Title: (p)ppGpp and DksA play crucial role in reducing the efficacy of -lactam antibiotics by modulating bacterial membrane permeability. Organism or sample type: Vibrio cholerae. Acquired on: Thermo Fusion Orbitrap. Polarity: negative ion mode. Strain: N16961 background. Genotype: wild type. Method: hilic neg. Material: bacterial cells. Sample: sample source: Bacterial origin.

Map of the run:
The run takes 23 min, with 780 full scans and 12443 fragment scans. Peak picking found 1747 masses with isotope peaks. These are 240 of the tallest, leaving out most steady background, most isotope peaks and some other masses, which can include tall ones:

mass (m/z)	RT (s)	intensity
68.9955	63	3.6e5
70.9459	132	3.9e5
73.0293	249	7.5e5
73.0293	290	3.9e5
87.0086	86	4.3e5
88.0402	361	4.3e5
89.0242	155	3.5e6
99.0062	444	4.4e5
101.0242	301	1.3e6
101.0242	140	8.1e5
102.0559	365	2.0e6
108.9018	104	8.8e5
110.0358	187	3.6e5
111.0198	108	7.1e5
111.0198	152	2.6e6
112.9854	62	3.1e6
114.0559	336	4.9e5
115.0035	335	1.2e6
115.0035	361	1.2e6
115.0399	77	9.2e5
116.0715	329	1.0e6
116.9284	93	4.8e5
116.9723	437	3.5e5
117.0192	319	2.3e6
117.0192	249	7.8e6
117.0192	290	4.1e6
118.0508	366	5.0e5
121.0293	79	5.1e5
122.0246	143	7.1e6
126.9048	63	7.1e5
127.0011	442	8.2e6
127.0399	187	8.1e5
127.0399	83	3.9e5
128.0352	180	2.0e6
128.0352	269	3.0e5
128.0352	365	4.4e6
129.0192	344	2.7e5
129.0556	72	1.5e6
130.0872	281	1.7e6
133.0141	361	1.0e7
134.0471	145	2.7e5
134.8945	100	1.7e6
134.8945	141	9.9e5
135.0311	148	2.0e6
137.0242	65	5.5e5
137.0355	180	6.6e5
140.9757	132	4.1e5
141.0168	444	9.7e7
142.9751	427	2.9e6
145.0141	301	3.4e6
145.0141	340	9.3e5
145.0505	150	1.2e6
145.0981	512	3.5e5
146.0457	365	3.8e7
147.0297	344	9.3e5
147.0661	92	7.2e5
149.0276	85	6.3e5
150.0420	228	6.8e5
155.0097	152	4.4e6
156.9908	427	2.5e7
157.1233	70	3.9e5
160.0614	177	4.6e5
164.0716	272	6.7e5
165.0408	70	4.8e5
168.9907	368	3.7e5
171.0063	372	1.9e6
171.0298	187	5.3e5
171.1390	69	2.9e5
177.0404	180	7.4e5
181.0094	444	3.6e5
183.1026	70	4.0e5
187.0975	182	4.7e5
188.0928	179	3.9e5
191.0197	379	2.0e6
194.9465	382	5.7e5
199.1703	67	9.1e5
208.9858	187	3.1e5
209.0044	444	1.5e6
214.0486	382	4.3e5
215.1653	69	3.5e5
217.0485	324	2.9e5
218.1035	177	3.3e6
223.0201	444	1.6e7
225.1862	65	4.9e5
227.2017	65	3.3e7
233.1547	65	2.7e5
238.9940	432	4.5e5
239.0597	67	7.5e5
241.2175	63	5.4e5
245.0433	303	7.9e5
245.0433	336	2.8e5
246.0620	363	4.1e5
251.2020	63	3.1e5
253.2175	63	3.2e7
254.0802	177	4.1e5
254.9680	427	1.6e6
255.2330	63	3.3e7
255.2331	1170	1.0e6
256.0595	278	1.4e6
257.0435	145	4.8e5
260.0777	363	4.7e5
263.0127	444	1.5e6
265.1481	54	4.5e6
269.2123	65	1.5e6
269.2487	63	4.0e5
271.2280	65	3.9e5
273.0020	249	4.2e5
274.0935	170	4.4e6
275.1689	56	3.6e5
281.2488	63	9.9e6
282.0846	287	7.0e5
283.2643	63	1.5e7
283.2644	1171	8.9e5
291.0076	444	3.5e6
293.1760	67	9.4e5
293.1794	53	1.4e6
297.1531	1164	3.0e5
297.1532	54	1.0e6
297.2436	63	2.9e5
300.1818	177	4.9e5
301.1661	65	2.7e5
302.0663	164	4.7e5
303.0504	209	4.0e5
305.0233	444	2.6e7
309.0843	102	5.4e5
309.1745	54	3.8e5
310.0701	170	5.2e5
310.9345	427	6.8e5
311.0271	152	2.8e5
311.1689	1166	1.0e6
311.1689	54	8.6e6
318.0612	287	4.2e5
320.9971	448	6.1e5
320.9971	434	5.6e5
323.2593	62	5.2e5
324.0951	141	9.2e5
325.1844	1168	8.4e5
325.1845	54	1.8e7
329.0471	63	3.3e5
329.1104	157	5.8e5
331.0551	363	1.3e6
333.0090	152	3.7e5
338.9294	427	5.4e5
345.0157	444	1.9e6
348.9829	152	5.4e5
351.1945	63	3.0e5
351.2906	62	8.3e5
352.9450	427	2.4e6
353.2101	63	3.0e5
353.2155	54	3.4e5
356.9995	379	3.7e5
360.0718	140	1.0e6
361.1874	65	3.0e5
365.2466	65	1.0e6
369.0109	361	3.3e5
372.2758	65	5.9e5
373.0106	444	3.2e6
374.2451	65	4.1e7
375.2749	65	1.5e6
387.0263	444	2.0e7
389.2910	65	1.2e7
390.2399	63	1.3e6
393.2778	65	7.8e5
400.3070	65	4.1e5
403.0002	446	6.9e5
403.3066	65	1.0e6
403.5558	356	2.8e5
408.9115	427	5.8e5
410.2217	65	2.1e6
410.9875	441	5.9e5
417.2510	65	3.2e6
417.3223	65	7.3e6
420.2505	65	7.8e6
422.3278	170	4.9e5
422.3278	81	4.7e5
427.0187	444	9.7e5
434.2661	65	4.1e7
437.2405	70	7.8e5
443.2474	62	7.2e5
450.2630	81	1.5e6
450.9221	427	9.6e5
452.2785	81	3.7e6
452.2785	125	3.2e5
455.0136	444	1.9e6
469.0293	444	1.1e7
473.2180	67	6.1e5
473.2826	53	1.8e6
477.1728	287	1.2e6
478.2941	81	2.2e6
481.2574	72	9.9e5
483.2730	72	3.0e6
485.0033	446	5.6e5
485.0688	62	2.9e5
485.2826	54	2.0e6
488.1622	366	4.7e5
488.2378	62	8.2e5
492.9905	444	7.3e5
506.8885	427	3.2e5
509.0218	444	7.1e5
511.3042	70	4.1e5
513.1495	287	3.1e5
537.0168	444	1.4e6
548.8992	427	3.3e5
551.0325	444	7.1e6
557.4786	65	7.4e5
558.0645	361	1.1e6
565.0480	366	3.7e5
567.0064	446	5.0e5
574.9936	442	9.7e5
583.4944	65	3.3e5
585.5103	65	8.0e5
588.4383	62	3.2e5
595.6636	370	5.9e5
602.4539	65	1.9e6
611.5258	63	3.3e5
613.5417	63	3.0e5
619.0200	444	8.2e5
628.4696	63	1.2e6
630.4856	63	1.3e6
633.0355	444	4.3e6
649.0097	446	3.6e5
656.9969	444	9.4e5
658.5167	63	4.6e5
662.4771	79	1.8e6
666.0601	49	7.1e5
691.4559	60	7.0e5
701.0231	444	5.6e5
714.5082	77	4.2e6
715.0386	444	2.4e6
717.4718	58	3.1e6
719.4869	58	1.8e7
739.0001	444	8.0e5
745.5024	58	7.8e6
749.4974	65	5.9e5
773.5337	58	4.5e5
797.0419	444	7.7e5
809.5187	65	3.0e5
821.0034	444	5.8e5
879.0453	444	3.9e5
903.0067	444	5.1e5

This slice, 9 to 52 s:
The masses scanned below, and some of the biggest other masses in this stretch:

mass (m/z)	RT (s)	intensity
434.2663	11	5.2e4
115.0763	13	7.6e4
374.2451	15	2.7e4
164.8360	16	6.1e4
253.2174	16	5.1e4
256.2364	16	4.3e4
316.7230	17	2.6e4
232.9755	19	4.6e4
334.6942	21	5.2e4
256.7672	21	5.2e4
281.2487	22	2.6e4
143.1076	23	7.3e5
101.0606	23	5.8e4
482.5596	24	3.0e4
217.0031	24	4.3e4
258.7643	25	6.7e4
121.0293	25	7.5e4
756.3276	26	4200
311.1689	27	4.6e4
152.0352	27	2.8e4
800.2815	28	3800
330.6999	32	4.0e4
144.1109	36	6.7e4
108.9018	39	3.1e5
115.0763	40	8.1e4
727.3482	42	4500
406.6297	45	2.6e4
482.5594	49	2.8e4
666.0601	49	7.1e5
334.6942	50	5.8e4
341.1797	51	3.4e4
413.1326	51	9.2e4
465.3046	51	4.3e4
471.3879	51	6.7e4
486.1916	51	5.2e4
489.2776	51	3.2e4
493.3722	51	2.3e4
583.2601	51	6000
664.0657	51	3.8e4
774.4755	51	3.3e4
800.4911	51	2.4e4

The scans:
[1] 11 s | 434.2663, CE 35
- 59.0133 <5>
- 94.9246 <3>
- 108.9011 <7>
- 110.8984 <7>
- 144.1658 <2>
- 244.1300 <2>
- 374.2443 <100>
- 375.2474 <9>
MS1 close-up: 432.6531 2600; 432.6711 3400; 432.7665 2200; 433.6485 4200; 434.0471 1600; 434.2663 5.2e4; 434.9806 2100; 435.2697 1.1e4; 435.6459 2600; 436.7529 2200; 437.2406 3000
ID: C23H36N3O5-; most likely C21H33N3O3 as [M+CH3COO]-. No structure assigned. Class: Benzene and substituted derivatives.
Fragment ions: 59.0133 C2H3O2-; 374.2443 C21H32N3O3-
Candidates for C21H33N3O3 [M+CH3COO]-, with the chance of each: CC(C)(C)C(=O)Nc1cc(NC(=O)C(C)(C)C)cc(NC(=O)C(C)(C)C)c1 30%; N-[3,5-bis(3-methylbutanoylamino)phenyl]-3-methylbutanamide, CC(C)CC(=O)Nc1cc(NC(=O)CC(C)C)cc(NC(=O)CC(C)C)c1 4%; something else 66%

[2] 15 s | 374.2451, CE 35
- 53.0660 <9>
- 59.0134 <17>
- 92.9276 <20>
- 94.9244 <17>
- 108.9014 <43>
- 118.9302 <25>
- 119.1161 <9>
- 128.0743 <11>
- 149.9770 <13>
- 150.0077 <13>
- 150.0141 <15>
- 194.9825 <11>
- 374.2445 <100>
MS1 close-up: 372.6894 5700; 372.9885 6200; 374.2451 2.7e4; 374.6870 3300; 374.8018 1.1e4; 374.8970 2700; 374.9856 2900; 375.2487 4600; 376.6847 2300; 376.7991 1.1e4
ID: Tentative composition C21H32N3O3-. This ion alone may not settle the call. Much of the strong signal is not assigned to this ion.

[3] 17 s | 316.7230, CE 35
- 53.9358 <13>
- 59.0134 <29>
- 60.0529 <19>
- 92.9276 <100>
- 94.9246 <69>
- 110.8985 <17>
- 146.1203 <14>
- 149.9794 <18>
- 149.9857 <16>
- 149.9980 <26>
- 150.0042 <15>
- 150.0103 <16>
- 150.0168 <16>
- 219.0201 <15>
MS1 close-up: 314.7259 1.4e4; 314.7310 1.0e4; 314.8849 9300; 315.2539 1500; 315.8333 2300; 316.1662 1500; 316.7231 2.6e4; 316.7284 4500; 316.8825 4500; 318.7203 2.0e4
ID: Reads as inorganic or metal-containing ion. This scan alone may not settle the call.

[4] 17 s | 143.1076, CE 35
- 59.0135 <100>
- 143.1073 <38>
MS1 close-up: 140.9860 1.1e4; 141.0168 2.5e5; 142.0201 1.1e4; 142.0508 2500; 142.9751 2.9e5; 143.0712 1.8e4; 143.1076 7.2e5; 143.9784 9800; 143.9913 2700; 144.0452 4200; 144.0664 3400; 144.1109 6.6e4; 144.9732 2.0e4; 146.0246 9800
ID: C8H15O2-; most likely C8H16O2 as [M-H]-. No structure assigned. This scan alone may not settle the call.
Fragment ions: 59.0135 C2H3O2-; 143.1073 C8H15O2- (precursor)
Candidates for C8H16O2 [M-H]-, with the chance of each: Hexyl acetate, CCCCCCOC(C)=O 22%; something else 78%

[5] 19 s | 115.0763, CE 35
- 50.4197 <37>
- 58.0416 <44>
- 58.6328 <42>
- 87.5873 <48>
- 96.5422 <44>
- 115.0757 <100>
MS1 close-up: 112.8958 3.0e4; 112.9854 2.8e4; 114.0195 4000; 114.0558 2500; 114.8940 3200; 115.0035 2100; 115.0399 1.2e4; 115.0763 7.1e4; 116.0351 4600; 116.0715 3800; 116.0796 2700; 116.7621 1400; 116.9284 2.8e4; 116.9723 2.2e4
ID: Tentative composition C6H11O2-. This scan alone may not settle the call. Much of the strong signal is not assigned to this ion.

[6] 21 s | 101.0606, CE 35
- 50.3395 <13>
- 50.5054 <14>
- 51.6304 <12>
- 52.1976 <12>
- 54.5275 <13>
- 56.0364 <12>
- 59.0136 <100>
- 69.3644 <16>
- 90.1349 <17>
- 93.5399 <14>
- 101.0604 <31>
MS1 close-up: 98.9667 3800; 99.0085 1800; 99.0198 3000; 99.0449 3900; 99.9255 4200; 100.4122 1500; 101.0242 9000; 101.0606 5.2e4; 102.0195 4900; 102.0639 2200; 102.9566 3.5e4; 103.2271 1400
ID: C5H9O2-; most likely C5H10O2 as [M-H]-. No structure assigned.

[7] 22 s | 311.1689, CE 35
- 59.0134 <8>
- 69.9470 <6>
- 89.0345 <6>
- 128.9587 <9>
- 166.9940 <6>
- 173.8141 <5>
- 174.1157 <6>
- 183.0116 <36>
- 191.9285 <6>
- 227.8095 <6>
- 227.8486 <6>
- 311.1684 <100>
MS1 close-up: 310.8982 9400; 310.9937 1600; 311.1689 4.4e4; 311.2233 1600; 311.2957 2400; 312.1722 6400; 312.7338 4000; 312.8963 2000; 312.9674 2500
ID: Composition C17H27O3S-; not identified further. This scan alone may not settle the call.

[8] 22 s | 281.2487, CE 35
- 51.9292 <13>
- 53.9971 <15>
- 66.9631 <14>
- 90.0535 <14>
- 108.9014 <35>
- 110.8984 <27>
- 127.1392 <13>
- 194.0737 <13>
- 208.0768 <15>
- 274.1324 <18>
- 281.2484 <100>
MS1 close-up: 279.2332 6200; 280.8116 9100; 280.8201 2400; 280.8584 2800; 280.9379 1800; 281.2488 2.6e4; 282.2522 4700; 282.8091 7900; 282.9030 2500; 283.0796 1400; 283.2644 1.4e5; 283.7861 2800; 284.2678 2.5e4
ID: Tentative composition C18H33O2-. Much of the strong signal is not assigned to this ion.

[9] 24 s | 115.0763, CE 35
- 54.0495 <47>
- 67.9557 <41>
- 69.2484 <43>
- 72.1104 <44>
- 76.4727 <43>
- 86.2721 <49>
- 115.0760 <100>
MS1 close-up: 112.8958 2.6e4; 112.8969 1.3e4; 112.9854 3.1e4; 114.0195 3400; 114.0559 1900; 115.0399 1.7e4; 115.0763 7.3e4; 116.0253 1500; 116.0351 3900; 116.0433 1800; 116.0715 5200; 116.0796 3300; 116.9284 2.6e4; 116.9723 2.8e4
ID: Tentative composition C6H11O2-. This scan alone may not settle the call. Much of the strong signal is not assigned to this ion.

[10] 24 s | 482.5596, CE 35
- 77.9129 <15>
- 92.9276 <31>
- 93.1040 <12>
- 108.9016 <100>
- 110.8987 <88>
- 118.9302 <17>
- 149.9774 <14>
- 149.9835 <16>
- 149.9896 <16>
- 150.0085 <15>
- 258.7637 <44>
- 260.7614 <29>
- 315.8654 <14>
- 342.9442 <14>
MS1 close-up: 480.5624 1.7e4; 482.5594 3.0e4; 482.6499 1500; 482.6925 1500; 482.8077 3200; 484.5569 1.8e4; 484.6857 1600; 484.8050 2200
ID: Reads as inorganic or metal-containing ion.

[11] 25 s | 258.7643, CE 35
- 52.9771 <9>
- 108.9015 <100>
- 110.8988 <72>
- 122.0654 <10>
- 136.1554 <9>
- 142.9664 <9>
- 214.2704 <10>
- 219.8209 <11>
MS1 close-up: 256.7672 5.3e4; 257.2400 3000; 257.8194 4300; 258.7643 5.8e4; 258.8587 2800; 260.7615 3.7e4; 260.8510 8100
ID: Reads as inorganic or metal-containing ion.

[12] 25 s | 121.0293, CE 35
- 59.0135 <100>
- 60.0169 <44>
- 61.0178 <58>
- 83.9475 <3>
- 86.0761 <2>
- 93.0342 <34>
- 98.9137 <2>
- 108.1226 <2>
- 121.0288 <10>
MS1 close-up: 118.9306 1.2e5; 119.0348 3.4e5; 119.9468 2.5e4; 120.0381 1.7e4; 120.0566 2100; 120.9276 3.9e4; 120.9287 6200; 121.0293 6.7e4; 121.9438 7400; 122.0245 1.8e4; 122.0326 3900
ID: C7H5O2-; most likely C7H6O2 as [M-H]-. No structure assigned.

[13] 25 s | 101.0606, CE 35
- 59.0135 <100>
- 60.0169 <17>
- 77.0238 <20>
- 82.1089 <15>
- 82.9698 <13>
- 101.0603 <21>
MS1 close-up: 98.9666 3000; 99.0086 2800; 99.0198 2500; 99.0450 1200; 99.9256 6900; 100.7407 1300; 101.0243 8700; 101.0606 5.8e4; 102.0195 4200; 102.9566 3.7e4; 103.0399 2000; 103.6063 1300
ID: C5H9O2-; most likely C5H10O2 as [M-H]-. No structure assigned. This scan alone may not settle the call.
Fragment ions: 59.0135 C2H3O2-; 101.0603 C5H9O2- (precursor)

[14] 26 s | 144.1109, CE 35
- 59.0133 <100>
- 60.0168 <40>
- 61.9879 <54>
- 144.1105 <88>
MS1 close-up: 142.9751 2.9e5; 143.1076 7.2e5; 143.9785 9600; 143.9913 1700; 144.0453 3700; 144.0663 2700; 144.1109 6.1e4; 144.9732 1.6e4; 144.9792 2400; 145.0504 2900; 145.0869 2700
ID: Composition C8H15O2-; not identified further. The selected precursor is its M+1 isotope peak.

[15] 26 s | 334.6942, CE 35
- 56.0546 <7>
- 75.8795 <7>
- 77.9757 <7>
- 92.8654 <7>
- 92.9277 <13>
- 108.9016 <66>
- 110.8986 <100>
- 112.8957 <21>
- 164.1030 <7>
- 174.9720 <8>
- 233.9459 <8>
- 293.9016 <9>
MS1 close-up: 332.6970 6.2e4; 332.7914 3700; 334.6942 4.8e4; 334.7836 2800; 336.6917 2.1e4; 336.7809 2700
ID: Reads as inorganic or metal-containing ion.

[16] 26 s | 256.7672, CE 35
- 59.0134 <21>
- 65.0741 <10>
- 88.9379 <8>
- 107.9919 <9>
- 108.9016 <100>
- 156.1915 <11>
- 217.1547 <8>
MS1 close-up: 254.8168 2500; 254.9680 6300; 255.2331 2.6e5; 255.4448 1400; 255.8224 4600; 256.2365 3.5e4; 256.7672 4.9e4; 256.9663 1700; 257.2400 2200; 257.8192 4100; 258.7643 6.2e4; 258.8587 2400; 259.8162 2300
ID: Reads as inorganic or metal-containing ion. This scan alone may not settle the call.

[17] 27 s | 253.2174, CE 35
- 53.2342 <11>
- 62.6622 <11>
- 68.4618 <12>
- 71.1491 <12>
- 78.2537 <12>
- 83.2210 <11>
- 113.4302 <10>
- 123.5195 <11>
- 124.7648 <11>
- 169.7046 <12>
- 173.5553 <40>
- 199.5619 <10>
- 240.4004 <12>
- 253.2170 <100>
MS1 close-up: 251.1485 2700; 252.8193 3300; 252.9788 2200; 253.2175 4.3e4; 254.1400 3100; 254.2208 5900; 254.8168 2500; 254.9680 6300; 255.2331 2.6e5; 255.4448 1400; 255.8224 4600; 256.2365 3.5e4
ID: Tentative composition C16H29O2-. This scan alone may not settle the call. Much of the strong signal is not assigned to this ion.

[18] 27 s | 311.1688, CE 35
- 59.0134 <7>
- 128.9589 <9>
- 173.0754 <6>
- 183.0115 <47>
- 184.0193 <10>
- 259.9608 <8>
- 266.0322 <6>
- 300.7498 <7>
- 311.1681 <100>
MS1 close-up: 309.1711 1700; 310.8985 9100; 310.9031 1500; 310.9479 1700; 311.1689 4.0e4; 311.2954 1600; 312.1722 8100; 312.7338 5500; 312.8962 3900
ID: Tentative composition C17H27O3S-. This scan alone may not settle the call.
Fragment ions: 59.0134 C2H3O2-; 183.0115 C8H7O3S-; 184.0193 C8H8O3S-•; 311.1681 C17H27O3S- (precursor)
Candidates for C17H28O3S [M-H]-, with the chance of each: 4-undecan-3-ylbenzenesulfonic acid, CCCCCCCCC(CC)c1ccc(S(=O)(=O)O)cc1 15%; 4-undecylbenzenesulfonic acid, CCCCCCCCCCCc1ccc(S(=O)(=O)O)cc1 9%; C11-LAS, CCCCCCC(CCCC)c1ccc(S(=O)(=O)O)cc1 9%; 4-undecan-2-ylbenzenesulfonic acid, CCCCCCCCCC(C)c1ccc(S(=O)(=O)O)cc1 3%; something else 64%

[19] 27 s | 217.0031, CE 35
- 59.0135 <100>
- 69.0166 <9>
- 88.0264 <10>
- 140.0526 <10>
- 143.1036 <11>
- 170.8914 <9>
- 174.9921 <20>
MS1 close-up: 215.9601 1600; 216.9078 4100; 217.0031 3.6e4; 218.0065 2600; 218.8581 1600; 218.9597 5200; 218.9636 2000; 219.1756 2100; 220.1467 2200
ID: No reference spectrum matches. Candidate ion formulas, none certain: C4H11O6P2- 0.20. Mass differences fit C2H2O to 174.9921.

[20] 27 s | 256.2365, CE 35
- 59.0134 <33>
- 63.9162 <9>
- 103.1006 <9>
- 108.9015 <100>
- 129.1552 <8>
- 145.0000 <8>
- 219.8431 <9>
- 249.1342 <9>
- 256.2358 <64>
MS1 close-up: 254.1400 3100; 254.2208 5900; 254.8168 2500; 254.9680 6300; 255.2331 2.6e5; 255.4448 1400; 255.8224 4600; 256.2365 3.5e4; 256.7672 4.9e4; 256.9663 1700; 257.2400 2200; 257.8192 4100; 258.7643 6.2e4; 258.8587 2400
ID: Composition C16H31O2-; not identified further. The selected precursor is its M+1 isotope peak. The spectrum may be mixed.

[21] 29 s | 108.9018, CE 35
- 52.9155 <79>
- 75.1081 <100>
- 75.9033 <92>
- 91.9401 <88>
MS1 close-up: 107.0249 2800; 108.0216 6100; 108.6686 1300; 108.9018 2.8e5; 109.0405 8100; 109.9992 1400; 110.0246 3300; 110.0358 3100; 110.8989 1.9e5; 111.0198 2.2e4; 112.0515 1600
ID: Reads as inorganic or metal-containing ion.

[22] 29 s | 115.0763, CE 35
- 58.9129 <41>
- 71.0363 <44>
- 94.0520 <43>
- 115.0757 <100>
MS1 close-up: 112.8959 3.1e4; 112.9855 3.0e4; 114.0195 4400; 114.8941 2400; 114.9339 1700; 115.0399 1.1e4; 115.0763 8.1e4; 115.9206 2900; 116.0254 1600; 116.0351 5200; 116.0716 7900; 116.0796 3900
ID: Tentative composition C6H11O2-. This scan alone may not settle the call. Much of the strong signal is not assigned to this ion.

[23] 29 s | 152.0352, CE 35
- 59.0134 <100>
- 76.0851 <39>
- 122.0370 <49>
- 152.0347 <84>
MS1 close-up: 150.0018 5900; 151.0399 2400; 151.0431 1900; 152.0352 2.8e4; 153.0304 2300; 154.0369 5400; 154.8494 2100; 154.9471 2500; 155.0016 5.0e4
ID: C7H6NO3-; most likely C7H7NO3 as [M-H]-. No structure assigned.
Fragment ions: 59.0134 C2H3O2-; 152.0347 C7H6NO3- (precursor)

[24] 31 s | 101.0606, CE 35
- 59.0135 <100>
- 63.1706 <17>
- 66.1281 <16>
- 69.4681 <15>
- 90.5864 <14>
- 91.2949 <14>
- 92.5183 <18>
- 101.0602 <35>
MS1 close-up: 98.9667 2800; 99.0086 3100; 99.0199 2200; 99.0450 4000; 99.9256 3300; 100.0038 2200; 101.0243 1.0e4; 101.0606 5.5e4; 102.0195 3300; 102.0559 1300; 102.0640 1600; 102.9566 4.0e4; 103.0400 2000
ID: Composition C5H9O2-; not identified further. This scan alone may not settle the call.
Fragment ions: 59.0135 C2H3O2-; 101.0602 C5H9O2- (precursor)

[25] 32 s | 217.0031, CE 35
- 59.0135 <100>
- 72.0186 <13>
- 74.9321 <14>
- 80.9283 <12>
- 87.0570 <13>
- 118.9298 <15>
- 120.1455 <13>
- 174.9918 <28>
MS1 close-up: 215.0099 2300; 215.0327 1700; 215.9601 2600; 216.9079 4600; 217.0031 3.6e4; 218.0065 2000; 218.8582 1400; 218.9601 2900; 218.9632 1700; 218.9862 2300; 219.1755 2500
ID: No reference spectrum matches. Candidate ion formulas, none certain: C4H11O6P2- 0.10. Mass differences fit C2H2O to 174.9918.

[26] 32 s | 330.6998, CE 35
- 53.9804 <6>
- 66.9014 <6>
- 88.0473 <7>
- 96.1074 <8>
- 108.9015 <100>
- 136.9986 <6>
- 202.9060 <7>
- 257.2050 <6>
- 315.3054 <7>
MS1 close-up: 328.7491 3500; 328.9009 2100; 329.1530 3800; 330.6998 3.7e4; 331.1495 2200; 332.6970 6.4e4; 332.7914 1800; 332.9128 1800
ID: Reads as inorganic or metal-containing ion. This scan alone may not settle the call.

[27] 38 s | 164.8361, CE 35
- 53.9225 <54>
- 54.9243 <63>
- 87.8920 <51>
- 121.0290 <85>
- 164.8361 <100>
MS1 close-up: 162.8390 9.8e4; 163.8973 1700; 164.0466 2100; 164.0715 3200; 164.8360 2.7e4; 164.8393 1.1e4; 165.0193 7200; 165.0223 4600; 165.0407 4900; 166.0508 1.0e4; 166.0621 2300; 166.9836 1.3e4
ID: Reads as inorganic or metal-containing ion. The spectrum may be mixed.

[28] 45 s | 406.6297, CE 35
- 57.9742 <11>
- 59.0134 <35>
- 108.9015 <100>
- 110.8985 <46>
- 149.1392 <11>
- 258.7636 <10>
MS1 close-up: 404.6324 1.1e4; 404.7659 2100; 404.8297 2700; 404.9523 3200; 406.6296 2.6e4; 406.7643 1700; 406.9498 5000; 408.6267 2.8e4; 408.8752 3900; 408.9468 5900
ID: Reads as inorganic or metal-containing ion.

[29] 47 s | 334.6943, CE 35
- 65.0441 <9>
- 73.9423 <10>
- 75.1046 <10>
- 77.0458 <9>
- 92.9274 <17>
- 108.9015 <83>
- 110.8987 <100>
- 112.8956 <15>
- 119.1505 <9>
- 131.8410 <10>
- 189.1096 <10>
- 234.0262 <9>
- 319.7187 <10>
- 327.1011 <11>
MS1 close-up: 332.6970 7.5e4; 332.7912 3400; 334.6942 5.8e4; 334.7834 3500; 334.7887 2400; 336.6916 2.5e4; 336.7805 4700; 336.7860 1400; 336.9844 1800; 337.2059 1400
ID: Reads as inorganic or metal-containing ion.

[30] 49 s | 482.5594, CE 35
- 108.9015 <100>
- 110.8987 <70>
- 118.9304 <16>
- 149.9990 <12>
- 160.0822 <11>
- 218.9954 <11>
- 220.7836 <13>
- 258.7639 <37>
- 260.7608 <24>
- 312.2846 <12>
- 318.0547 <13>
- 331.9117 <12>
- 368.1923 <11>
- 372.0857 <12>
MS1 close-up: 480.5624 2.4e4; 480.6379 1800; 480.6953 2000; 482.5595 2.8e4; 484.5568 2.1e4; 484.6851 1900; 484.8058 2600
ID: Reads as inorganic or metal-containing ion.

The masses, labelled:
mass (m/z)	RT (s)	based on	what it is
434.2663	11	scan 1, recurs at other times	probably C21H33N3O3 [M+CH3COO]- (perhaps background, or a peak's tail)
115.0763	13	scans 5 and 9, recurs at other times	tentatively C6H11O2- (the spectrum may be mixed) (perhaps background, or a peak's tail)
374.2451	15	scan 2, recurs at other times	tentatively C21H32N3O3- (the spectrum may be mixed) (perhaps background, or a peak's tail)
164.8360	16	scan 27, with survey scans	probably an isotope peak of 162.8390
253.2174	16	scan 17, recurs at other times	tentatively C16H29O2- (the spectrum may be mixed) (perhaps background, or a peak's tail)
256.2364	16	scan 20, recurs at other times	perhaps an isotope peak of C16H31O2- (perhaps background, or a peak's tail)
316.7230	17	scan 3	probably an inorganic or metal-containing ion
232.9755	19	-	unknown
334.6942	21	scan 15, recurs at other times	probably an inorganic or metal-containing ion (perhaps background, or a peak's tail)
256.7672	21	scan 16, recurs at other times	probably an inorganic or metal-containing ion (perhaps background, or a peak's tail)
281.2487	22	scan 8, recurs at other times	tentatively C18H33O2- (the spectrum may be mixed) (perhaps background, or a peak's tail)
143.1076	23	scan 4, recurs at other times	probably C8H16O2 [M-H]- (perhaps background, or a peak's tail)
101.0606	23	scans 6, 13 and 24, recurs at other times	probably C5H10O2 [M-H]- (perhaps background, or a peak's tail)
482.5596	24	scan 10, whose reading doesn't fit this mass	unknown
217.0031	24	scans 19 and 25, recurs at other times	unknown (perhaps background, or a peak's tail)
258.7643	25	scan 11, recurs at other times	probably an inorganic or metal-containing ion (perhaps background, or a peak's tail)
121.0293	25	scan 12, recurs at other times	probably C7H6O2 [M-H]- (perhaps background, or a peak's tail)
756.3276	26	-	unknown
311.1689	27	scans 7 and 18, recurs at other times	probably C17H27O3S- (perhaps background, or a peak's tail)
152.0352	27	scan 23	probably C7H7NO3 [M-H]-
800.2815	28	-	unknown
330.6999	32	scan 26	probably an inorganic or metal-containing ion
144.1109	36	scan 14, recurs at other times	perhaps an isotope peak of C8H15O2- (perhaps background, or a peak's tail)
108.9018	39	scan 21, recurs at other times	probably an inorganic or metal-containing ion (perhaps background, or a peak's tail)
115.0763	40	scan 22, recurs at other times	tentatively C6H11O2- (the spectrum may be mixed) (perhaps background, or a peak's tail)
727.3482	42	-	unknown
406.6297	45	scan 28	probably an inorganic or metal-containing ion
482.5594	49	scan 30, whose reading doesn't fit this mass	unknown
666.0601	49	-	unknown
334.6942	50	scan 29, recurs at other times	probably an inorganic or metal-containing ion (perhaps background, or a peak's tail)
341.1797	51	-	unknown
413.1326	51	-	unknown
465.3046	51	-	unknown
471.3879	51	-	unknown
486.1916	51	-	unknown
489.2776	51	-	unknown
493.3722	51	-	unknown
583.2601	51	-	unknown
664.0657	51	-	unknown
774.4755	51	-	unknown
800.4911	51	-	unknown